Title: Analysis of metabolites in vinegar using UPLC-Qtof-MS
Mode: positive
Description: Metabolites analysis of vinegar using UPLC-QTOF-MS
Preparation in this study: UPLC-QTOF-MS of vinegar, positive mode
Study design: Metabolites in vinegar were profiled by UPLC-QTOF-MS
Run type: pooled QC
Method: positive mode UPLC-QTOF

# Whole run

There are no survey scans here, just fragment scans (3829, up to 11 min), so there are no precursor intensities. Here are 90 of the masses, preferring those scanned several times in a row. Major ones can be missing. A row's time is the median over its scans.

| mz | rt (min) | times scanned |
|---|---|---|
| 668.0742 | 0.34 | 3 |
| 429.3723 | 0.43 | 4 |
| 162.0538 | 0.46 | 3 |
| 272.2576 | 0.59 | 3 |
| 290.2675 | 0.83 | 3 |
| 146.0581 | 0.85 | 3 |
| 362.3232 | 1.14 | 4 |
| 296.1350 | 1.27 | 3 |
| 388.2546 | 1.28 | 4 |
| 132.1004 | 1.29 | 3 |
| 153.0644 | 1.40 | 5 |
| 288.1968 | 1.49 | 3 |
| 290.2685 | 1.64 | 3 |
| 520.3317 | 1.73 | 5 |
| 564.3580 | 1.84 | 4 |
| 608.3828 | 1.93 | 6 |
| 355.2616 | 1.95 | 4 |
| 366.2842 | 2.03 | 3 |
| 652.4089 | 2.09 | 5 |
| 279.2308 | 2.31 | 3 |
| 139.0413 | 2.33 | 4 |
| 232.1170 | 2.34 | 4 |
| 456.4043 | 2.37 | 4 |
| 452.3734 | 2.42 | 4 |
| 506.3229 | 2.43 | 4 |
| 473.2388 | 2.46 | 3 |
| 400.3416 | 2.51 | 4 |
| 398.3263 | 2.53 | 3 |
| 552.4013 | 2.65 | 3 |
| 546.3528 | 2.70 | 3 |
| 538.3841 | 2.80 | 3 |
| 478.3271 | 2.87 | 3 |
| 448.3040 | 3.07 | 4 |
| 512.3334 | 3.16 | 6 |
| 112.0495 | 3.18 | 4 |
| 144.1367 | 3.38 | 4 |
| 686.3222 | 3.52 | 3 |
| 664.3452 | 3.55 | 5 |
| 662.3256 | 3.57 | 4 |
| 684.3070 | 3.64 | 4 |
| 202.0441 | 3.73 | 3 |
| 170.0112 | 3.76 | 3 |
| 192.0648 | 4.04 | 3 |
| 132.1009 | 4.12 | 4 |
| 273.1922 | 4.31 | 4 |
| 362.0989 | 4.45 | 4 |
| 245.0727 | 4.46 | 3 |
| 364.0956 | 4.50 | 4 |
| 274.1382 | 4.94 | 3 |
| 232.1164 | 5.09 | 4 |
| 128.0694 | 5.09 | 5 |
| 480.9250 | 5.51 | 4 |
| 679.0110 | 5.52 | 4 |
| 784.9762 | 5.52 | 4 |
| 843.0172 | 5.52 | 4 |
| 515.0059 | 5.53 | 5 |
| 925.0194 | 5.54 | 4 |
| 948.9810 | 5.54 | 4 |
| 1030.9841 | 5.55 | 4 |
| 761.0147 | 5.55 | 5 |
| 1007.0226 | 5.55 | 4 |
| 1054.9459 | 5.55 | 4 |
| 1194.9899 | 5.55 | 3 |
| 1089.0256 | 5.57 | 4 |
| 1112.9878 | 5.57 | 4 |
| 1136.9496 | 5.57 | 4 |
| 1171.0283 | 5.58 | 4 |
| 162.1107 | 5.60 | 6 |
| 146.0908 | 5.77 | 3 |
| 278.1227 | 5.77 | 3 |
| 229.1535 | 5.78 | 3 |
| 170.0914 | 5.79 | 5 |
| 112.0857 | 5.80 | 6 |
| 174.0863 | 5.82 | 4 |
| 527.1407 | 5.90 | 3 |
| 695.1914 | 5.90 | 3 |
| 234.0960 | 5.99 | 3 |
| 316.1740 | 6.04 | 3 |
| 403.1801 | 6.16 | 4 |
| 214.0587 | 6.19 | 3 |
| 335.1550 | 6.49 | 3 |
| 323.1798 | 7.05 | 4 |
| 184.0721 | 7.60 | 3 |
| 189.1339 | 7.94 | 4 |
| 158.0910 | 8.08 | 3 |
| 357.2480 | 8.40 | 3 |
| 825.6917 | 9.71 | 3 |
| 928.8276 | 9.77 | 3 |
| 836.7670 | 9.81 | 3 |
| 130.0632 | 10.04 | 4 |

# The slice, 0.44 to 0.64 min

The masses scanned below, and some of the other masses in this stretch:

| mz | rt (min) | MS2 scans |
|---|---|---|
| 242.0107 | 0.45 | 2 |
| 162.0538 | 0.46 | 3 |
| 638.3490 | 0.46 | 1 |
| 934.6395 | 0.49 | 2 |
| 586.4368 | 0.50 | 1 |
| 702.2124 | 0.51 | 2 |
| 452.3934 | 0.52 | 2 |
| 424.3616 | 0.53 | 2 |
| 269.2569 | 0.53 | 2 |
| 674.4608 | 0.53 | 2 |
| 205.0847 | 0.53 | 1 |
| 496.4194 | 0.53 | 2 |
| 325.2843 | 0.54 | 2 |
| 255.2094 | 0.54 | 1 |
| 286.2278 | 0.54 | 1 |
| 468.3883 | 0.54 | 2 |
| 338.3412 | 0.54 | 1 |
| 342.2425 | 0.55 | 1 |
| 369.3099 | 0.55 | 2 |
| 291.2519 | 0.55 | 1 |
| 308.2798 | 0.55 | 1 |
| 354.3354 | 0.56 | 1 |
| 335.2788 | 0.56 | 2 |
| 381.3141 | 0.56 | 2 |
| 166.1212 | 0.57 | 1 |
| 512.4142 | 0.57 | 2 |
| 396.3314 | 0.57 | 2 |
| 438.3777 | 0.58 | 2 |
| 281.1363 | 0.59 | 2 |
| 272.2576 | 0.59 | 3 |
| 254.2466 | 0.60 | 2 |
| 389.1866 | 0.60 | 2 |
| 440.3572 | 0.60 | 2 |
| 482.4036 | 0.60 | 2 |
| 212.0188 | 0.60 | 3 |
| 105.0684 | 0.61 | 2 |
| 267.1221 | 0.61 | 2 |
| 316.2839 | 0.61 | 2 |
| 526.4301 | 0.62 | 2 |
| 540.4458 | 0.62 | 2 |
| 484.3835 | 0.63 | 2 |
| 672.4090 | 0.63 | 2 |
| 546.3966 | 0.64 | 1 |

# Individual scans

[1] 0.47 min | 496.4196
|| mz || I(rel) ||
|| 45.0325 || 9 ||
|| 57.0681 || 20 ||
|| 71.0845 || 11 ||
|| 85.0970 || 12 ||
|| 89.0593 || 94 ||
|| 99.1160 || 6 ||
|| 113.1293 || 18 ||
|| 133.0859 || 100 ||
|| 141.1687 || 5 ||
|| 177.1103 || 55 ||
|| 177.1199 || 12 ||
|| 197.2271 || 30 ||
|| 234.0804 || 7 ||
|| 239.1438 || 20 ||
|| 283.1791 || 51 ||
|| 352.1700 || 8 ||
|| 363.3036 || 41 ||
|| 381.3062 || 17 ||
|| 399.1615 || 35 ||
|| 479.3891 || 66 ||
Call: Best ion formula, uncertain: C26H58NO7+.
Ranked candidates for C26H54O7 [M+NH4]+: 3,6,9,12,15,18-Hexaoxadotriacontan-1-ol, CCCCCCCCCCCCCCOCCOCCOCCOCCOCCOCCO: 0.39; none of these: 0.61
Peak assignments: 45.0325 C2H5O+; 57.0681 C4H9+; 71.0845 C5H11+; 99.1160 C7H15+; 197.2271 C14H29+; 479.3891 C26H55O7+ (NH3 lost)

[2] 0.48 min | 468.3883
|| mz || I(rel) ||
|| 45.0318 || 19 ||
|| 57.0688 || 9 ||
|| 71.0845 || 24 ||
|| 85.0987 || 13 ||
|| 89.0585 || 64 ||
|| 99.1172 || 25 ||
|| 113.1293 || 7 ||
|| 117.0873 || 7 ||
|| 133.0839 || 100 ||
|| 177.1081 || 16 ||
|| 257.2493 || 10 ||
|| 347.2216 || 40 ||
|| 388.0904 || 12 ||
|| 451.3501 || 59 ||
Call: C24H54NO7+; most likely C24H50O7 as [M+NH4]+. No structure assigned.
Ranked candidates for C24H50O7 [M+NH4]+: Hexaethylene glycol monododecyl ether, CCCCCCCCCCCCOCCOCCOCCOCCOCCOCCO: 0.39; CCCCCCCCCCCCCOCC(O)COCCOCCOCCOCCO: 0.08; CCCCCCCOCCOCCOCCOCCOCCOCCOCCCCC: 0.03; none of these: 0.50
Peak assignments: 45.0318 C2H5O+; 57.0688 C4H9+; 71.0845 C5H11+; 99.1172 C7H15+; 257.2493 C16H33O2+

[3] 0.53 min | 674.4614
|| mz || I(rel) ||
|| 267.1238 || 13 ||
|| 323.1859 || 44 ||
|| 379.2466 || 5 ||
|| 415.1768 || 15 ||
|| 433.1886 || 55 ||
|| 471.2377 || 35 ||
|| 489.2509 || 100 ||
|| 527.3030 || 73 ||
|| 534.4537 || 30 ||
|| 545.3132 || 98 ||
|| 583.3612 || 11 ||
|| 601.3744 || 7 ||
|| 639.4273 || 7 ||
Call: Composition C39H64NO8+; not identified further. Likely class: Benzene and substituted derivatives.
Peak assignments: 323.1859 C18H27O5+; 379.2466 C22H35O5+; 433.1886 C23H29O8+; 489.2509 C27H37O8+; 534.4537 C33H60NO4+; 545.3132 C31H45O8+; 601.3744 C35H53O8+ (C4H11N lost); 639.4273 C39H59O7+ (H2O + NH3 lost)

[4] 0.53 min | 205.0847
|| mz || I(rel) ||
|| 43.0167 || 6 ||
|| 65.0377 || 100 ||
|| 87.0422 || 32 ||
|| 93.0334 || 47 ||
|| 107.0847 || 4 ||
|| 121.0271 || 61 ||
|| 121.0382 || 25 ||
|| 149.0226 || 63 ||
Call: Composition C12H13O3+; not identified further.
Peak assignments: 43.0167 C2H3O+; 65.0377 C5H5+; 87.0422 C4H7O2+; 93.0334 C6H5O+; 107.0847 C8H11+ (C4H2O3 lost); 121.0271 C7H5O2+ (C5H8O lost); 149.0226 C8H5O3+ (C4H8 lost)

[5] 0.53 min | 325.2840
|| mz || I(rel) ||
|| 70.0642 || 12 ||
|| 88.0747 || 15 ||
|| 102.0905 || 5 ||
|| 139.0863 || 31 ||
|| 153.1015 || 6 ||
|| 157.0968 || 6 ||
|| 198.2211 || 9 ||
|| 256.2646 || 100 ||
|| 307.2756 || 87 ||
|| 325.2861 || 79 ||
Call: Best ion formula, uncertain: C19H37N2O2+.
Peak assignments: 70.0642 C4H8N+; 88.0747 C4H10NO+; 102.0905 C5H12NO+; 139.0863 C7H11N2O+; 153.1015 C8H13N2O+; 157.0968 C7H13N2O2+; 198.2211 C13H28N+; 256.2646 C16H34NO+ (C3H3NO lost); 307.2756 C19H35N2O+ (H2O lost); 325.2861 precursor

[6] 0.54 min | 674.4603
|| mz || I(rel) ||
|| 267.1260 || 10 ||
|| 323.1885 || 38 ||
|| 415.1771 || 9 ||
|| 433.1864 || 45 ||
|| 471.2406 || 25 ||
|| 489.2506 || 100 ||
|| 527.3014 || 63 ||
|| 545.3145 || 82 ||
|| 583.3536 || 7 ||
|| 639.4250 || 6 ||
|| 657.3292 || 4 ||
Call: Composition C39H64NO8+; not identified further. Likely class: Benzene and substituted derivatives.
Peak assignments: 433.1864 C23H29O8+; 489.2506 C27H37O8+; 545.3145 C31H45O8+; 639.4250 C39H59O7+ (H2O + NH3 lost)

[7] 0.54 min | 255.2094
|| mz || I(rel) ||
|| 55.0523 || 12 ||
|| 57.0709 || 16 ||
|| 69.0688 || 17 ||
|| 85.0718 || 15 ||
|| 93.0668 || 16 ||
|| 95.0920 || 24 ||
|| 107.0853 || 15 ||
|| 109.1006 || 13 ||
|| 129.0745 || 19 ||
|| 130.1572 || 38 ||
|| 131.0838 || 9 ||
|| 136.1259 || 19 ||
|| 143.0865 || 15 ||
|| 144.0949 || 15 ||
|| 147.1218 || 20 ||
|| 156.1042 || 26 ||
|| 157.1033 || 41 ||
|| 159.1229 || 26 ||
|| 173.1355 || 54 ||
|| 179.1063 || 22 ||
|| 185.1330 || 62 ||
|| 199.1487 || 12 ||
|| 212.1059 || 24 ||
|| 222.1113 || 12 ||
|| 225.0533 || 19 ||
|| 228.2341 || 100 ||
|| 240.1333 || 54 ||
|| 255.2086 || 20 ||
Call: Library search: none. No confident formula. Precursor loses C4H8 to 199.1487. Low-mass fragments fit 69.0688 C5H9+, 57.0709 C4H9+, 55.0523 C4H7+.

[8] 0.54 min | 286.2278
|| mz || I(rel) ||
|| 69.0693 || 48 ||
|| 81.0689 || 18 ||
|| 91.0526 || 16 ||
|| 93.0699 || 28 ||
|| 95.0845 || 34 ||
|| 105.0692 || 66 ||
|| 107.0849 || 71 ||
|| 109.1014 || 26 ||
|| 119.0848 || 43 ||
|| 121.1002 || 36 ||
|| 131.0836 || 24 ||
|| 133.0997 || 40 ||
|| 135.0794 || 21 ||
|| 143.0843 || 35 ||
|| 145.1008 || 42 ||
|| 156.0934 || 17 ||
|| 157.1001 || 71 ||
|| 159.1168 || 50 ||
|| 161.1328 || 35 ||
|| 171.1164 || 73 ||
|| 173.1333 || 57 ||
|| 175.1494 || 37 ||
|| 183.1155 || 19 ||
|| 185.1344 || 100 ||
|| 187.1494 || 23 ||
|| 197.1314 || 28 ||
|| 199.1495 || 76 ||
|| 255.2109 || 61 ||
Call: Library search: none. No confident formula. Low-mass fragments fit 109.1014 C8H13+, 69.0693 C5H9+.

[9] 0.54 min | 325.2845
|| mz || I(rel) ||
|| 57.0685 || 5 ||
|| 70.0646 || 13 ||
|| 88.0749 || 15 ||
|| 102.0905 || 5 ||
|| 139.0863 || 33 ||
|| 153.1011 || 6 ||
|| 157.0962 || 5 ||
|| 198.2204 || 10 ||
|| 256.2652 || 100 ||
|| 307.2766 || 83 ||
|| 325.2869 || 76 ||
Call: Best ion formula, uncertain: C19H37N2O2+.
Peak assignments: 57.0685 C4H9+; 70.0646 C4H8N+; 88.0749 C4H10NO+; 102.0905 C5H12NO+; 139.0863 C7H11N2O+; 153.1011 C8H13N2O+; 157.0962 C7H13N2O2+; 198.2204 C13H28N+; 256.2652 C16H34NO+ (C3H3NO lost); 307.2766 C19H35N2O+ (H2O lost); 325.2869 precursor

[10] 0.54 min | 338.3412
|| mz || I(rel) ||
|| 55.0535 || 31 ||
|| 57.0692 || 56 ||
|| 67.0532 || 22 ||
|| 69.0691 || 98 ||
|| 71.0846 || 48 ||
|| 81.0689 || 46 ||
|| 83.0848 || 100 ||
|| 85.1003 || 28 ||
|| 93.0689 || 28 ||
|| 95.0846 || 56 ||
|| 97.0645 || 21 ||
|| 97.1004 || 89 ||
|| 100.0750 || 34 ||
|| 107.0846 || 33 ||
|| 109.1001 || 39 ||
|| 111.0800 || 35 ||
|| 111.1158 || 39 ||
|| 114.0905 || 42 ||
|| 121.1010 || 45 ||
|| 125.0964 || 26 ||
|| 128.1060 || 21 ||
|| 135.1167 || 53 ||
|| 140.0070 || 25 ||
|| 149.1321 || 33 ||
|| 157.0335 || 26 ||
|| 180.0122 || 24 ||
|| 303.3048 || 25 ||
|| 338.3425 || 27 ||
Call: C22H44NO+; most likely C22H43NO as [M+H]+. No structure assigned. Likely class: Fatty Acyls.
Peak assignments: 55.0535 C4H7+; 57.0692 C4H9+; 67.0532 C5H7+; 69.0691 C5H9+; 71.0846 C5H11+; 81.0689 C6H9+; 83.0848 C6H11+; 85.1003 C6H13+; 93.0689 C7H9+; 95.0846 C7H11+; 97.0645 C6H9O+; 97.1004 C7H13+; 100.0750 C5H10NO+; 107.0846 C8H11+; 109.1001 C8H13+; 111.0800 C7H11O+; 111.1158 C8H15+; 114.0905 C6H12NO+; 121.1010 C9H13+; 125.0964 C8H13O+; 128.1060 C7H14NO+; 135.1167 C10H15+; 149.1321 C11H17+; 303.3048 C22H39+ (H2O + NH3 lost); 338.3425 precursor

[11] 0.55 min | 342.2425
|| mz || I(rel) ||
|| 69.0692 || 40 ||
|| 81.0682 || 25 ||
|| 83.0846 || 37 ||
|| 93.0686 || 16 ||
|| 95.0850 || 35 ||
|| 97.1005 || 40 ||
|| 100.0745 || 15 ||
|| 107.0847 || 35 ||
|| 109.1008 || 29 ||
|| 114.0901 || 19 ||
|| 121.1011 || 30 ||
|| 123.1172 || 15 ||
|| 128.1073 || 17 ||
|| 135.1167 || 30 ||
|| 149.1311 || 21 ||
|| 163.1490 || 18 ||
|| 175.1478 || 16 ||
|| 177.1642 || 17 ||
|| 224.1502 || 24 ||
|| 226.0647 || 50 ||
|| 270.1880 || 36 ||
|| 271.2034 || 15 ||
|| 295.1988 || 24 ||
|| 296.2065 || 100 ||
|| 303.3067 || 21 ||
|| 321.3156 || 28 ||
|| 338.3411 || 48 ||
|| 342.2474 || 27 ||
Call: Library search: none. No confident formula. Low-mass fragments fit 163.1490 C12H19+, 123.1172 C9H15+, 121.1011 C9H13+, 97.1005 C7H13+, 83.0846 C6H11+, 69.0692 C5H9+.

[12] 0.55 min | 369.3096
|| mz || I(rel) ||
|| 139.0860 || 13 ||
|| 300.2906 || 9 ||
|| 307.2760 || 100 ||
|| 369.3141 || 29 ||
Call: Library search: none. Candidate ion formulas, none certain: C21H41N2O3+, score 0.86. The first would be C21H40N2O3 as [M+H]+. If C21H41N2O3+: fragment formulas: 307.2760 C19H35N2O+, 300.2906 C18H38NO2+, 139.0860 C7H11N2O+.

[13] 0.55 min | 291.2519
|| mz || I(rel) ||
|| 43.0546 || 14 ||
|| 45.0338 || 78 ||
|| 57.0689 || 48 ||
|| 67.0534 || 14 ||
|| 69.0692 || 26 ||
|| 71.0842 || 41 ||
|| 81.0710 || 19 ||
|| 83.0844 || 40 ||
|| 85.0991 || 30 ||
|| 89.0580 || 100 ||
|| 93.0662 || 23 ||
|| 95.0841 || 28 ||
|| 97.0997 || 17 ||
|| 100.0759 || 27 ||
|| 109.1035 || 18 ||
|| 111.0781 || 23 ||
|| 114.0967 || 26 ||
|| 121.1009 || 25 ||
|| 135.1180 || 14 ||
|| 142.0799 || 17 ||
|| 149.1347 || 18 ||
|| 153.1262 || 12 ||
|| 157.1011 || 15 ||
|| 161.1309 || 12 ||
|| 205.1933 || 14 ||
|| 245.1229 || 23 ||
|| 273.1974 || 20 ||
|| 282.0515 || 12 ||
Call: Composition C16H35O4+; not identified further. Another ion of the same compound would help confirm this.
Peak assignments: 43.0546 C3H7+; 45.0338 C2H5O+; 57.0689 C4H9+; 67.0534 C5H7+; 69.0692 C5H9+; 71.0842 C5H11+; 81.0710 C6H9+; 83.0844 C6H11+; 85.0991 C6H13+; 95.0841 C7H11+; 97.0997 C7H13+; 111.0781 C7H11O+; 121.1009 C9H13+; 135.1180 C10H15+; 153.1262 C10H17O+; 205.1933 C15H25+

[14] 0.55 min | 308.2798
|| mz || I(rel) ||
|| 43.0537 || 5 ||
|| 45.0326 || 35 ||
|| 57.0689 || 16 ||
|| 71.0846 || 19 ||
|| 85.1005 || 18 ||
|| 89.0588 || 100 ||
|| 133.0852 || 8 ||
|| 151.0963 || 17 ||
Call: C16H38NO4+; most likely C16H34O4 as [M+NH4]+. No structure assigned. Likely class: Organooxygen compounds.
Ranked candidates for C16H34O4 [M+NH4]+: 2-[2-(2-decoxyethoxy)ethoxy]ethanol, CCCCCCCCCCOCCOCCOCCO: 0.48; none of these: 0.52
Peak assignments: 43.0537 C3H7+; 45.0326 C2H5O+; 57.0689 C4H9+; 71.0846 C5H11+; 85.1005 C6H13+; 151.0963 C6H15O4+

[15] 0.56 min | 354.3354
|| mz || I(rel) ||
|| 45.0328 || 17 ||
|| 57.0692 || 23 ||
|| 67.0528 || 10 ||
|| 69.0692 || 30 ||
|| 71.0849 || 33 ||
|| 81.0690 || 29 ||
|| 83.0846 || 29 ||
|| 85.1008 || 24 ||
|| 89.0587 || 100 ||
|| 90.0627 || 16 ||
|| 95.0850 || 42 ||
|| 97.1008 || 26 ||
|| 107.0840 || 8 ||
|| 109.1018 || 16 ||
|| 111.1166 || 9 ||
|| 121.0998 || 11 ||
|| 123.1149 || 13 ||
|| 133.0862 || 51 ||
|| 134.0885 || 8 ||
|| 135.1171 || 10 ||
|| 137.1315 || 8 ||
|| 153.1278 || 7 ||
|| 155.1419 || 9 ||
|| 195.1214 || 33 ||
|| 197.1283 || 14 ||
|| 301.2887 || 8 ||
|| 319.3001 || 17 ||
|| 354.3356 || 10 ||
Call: Best ion formula, uncertain: C22H44NO2+.
Peak assignments: 45.0328 C2H5O+; 57.0692 C4H9+; 67.0528 C5H7+; 69.0692 C5H9+; 71.0849 C5H11+; 81.0690 C6H9+; 83.0846 C6H11+; 85.1008 C6H13+; 95.0850 C7H11+; 97.1008 C7H13+; 107.0840 C8H11+; 109.1018 C8H13+; 111.1166 C8H15+; 121.0998 C9H13+; 123.1149 C9H15+; 135.1171 C10H15+; 137.1315 C10H17+; 153.1278 C10H17O+; 155.1419 C10H19O+; 301.2887 C22H37+ (2 H2O + NH3 lost); 319.3001 C22H39O+ (H2O + NH3 lost); 354.3356 precursor

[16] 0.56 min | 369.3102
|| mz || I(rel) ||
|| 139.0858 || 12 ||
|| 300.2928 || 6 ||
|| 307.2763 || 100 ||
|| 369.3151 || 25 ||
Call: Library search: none. Candidate ion formulas, none certain: C21H41N2O3+, score 0.82. The first would be C21H40N2O3 as [M+H]+. If C21H41N2O3+: peaks explained: 307.2763 C19H35N2O+, 139.0858 C7H11N2O+.

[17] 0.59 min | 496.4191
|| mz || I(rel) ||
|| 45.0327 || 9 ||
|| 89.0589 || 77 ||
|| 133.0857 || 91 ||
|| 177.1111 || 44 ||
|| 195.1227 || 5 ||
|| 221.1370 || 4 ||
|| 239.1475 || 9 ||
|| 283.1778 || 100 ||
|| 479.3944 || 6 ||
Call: C26H58NO7+; most likely C26H54O7 as [M+NH4]+. No structure assigned. Likely class: Organooxygen compounds.
Peak assignments: 45.0327 C2H5O+; 195.1227 C8H19O5+; 239.1475 C10H23O6+; 479.3944 C26H55O7+ (NH3 lost)

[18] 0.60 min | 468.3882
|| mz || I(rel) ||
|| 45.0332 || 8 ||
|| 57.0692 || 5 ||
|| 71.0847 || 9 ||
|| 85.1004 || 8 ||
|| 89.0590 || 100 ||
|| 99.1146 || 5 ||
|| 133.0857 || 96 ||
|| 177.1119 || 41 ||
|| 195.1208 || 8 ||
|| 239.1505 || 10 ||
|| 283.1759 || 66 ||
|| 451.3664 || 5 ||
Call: C24H54NO7+; most likely C24H50O7 as [M+NH4]+. No structure assigned. Likely class: Organooxygen compounds.
Ranked candidates for C24H50O7 [M+NH4]+: Hexaethylene glycol monododecyl ether, CCCCCCCCCCCCOCCOCCOCCOCCOCCOCCO: 0.14; CCCCCCCCCCC(C)OCCOCCOCCOCCOCCOCCO (in silico): 0.10; CC(C)CC(C)CC(CC(C)C)OCCOCCOCCOCCOCCOCCO: 0.05; none of these: 0.71
Peak assignments: 45.0332 C2H5O+; 57.0692 C4H9+; 71.0847 C5H11+; 85.1004 C6H13+; 99.1146 C7H15+; 195.1208 C8H19O5+; 283.1759 C12H27O7+

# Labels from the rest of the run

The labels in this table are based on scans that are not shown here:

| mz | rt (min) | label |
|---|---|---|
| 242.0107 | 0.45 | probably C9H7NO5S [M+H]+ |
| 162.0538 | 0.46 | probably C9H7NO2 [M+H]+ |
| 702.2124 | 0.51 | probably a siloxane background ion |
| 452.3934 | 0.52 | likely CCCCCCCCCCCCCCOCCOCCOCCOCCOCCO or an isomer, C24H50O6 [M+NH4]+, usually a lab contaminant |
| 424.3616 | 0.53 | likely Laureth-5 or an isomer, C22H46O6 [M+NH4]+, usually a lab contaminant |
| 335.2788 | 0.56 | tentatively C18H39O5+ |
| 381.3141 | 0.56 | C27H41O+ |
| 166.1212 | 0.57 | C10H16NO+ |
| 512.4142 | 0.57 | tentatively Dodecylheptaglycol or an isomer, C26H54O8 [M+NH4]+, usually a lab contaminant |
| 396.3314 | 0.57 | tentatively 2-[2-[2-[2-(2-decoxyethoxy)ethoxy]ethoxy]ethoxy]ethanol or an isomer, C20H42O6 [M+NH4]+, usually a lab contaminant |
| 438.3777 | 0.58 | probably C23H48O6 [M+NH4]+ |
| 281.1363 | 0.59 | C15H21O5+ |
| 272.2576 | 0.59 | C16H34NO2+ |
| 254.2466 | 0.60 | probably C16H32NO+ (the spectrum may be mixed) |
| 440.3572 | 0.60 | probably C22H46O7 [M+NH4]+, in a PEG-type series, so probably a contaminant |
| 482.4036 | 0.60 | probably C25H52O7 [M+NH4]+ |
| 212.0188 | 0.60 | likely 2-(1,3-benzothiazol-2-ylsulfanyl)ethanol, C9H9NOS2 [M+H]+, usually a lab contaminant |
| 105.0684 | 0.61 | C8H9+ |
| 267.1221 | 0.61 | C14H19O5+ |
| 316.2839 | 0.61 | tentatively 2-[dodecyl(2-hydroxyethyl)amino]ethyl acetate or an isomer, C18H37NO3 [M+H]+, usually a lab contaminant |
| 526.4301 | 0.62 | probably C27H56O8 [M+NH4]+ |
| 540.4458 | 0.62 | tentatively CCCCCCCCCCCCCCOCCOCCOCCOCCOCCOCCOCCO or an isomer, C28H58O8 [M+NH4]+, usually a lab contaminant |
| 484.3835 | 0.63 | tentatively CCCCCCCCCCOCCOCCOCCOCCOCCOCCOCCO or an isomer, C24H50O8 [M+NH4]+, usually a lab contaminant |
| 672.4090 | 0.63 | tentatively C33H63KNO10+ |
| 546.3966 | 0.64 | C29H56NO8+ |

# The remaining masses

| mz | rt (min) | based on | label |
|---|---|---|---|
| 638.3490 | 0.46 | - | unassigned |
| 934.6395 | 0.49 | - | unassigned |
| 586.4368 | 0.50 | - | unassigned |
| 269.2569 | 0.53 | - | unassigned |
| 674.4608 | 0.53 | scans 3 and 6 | C39H64NO8+ |
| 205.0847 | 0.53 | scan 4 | C12H13O3+ |
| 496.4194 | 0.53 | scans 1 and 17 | probably C26H54O7 [M+NH4]+, in a PEG-type series, so probably a contaminant |
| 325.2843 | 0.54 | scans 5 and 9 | tentatively C19H37N2O2+ |
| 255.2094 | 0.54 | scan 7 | unassigned |
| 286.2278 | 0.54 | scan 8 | unassigned |
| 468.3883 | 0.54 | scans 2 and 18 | probably C24H50O7 [M+NH4]+ |
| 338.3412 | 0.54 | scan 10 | probably C22H43NO [M+H]+ |
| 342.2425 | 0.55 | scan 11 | unassigned |
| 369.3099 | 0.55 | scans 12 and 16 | unassigned |
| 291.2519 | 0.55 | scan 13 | probably C16H35O4+ |
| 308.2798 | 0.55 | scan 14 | probably C16H34O4 [M+NH4]+, in a PEG-type series, so probably a contaminant |
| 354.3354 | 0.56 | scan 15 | tentatively C22H44NO2+ |
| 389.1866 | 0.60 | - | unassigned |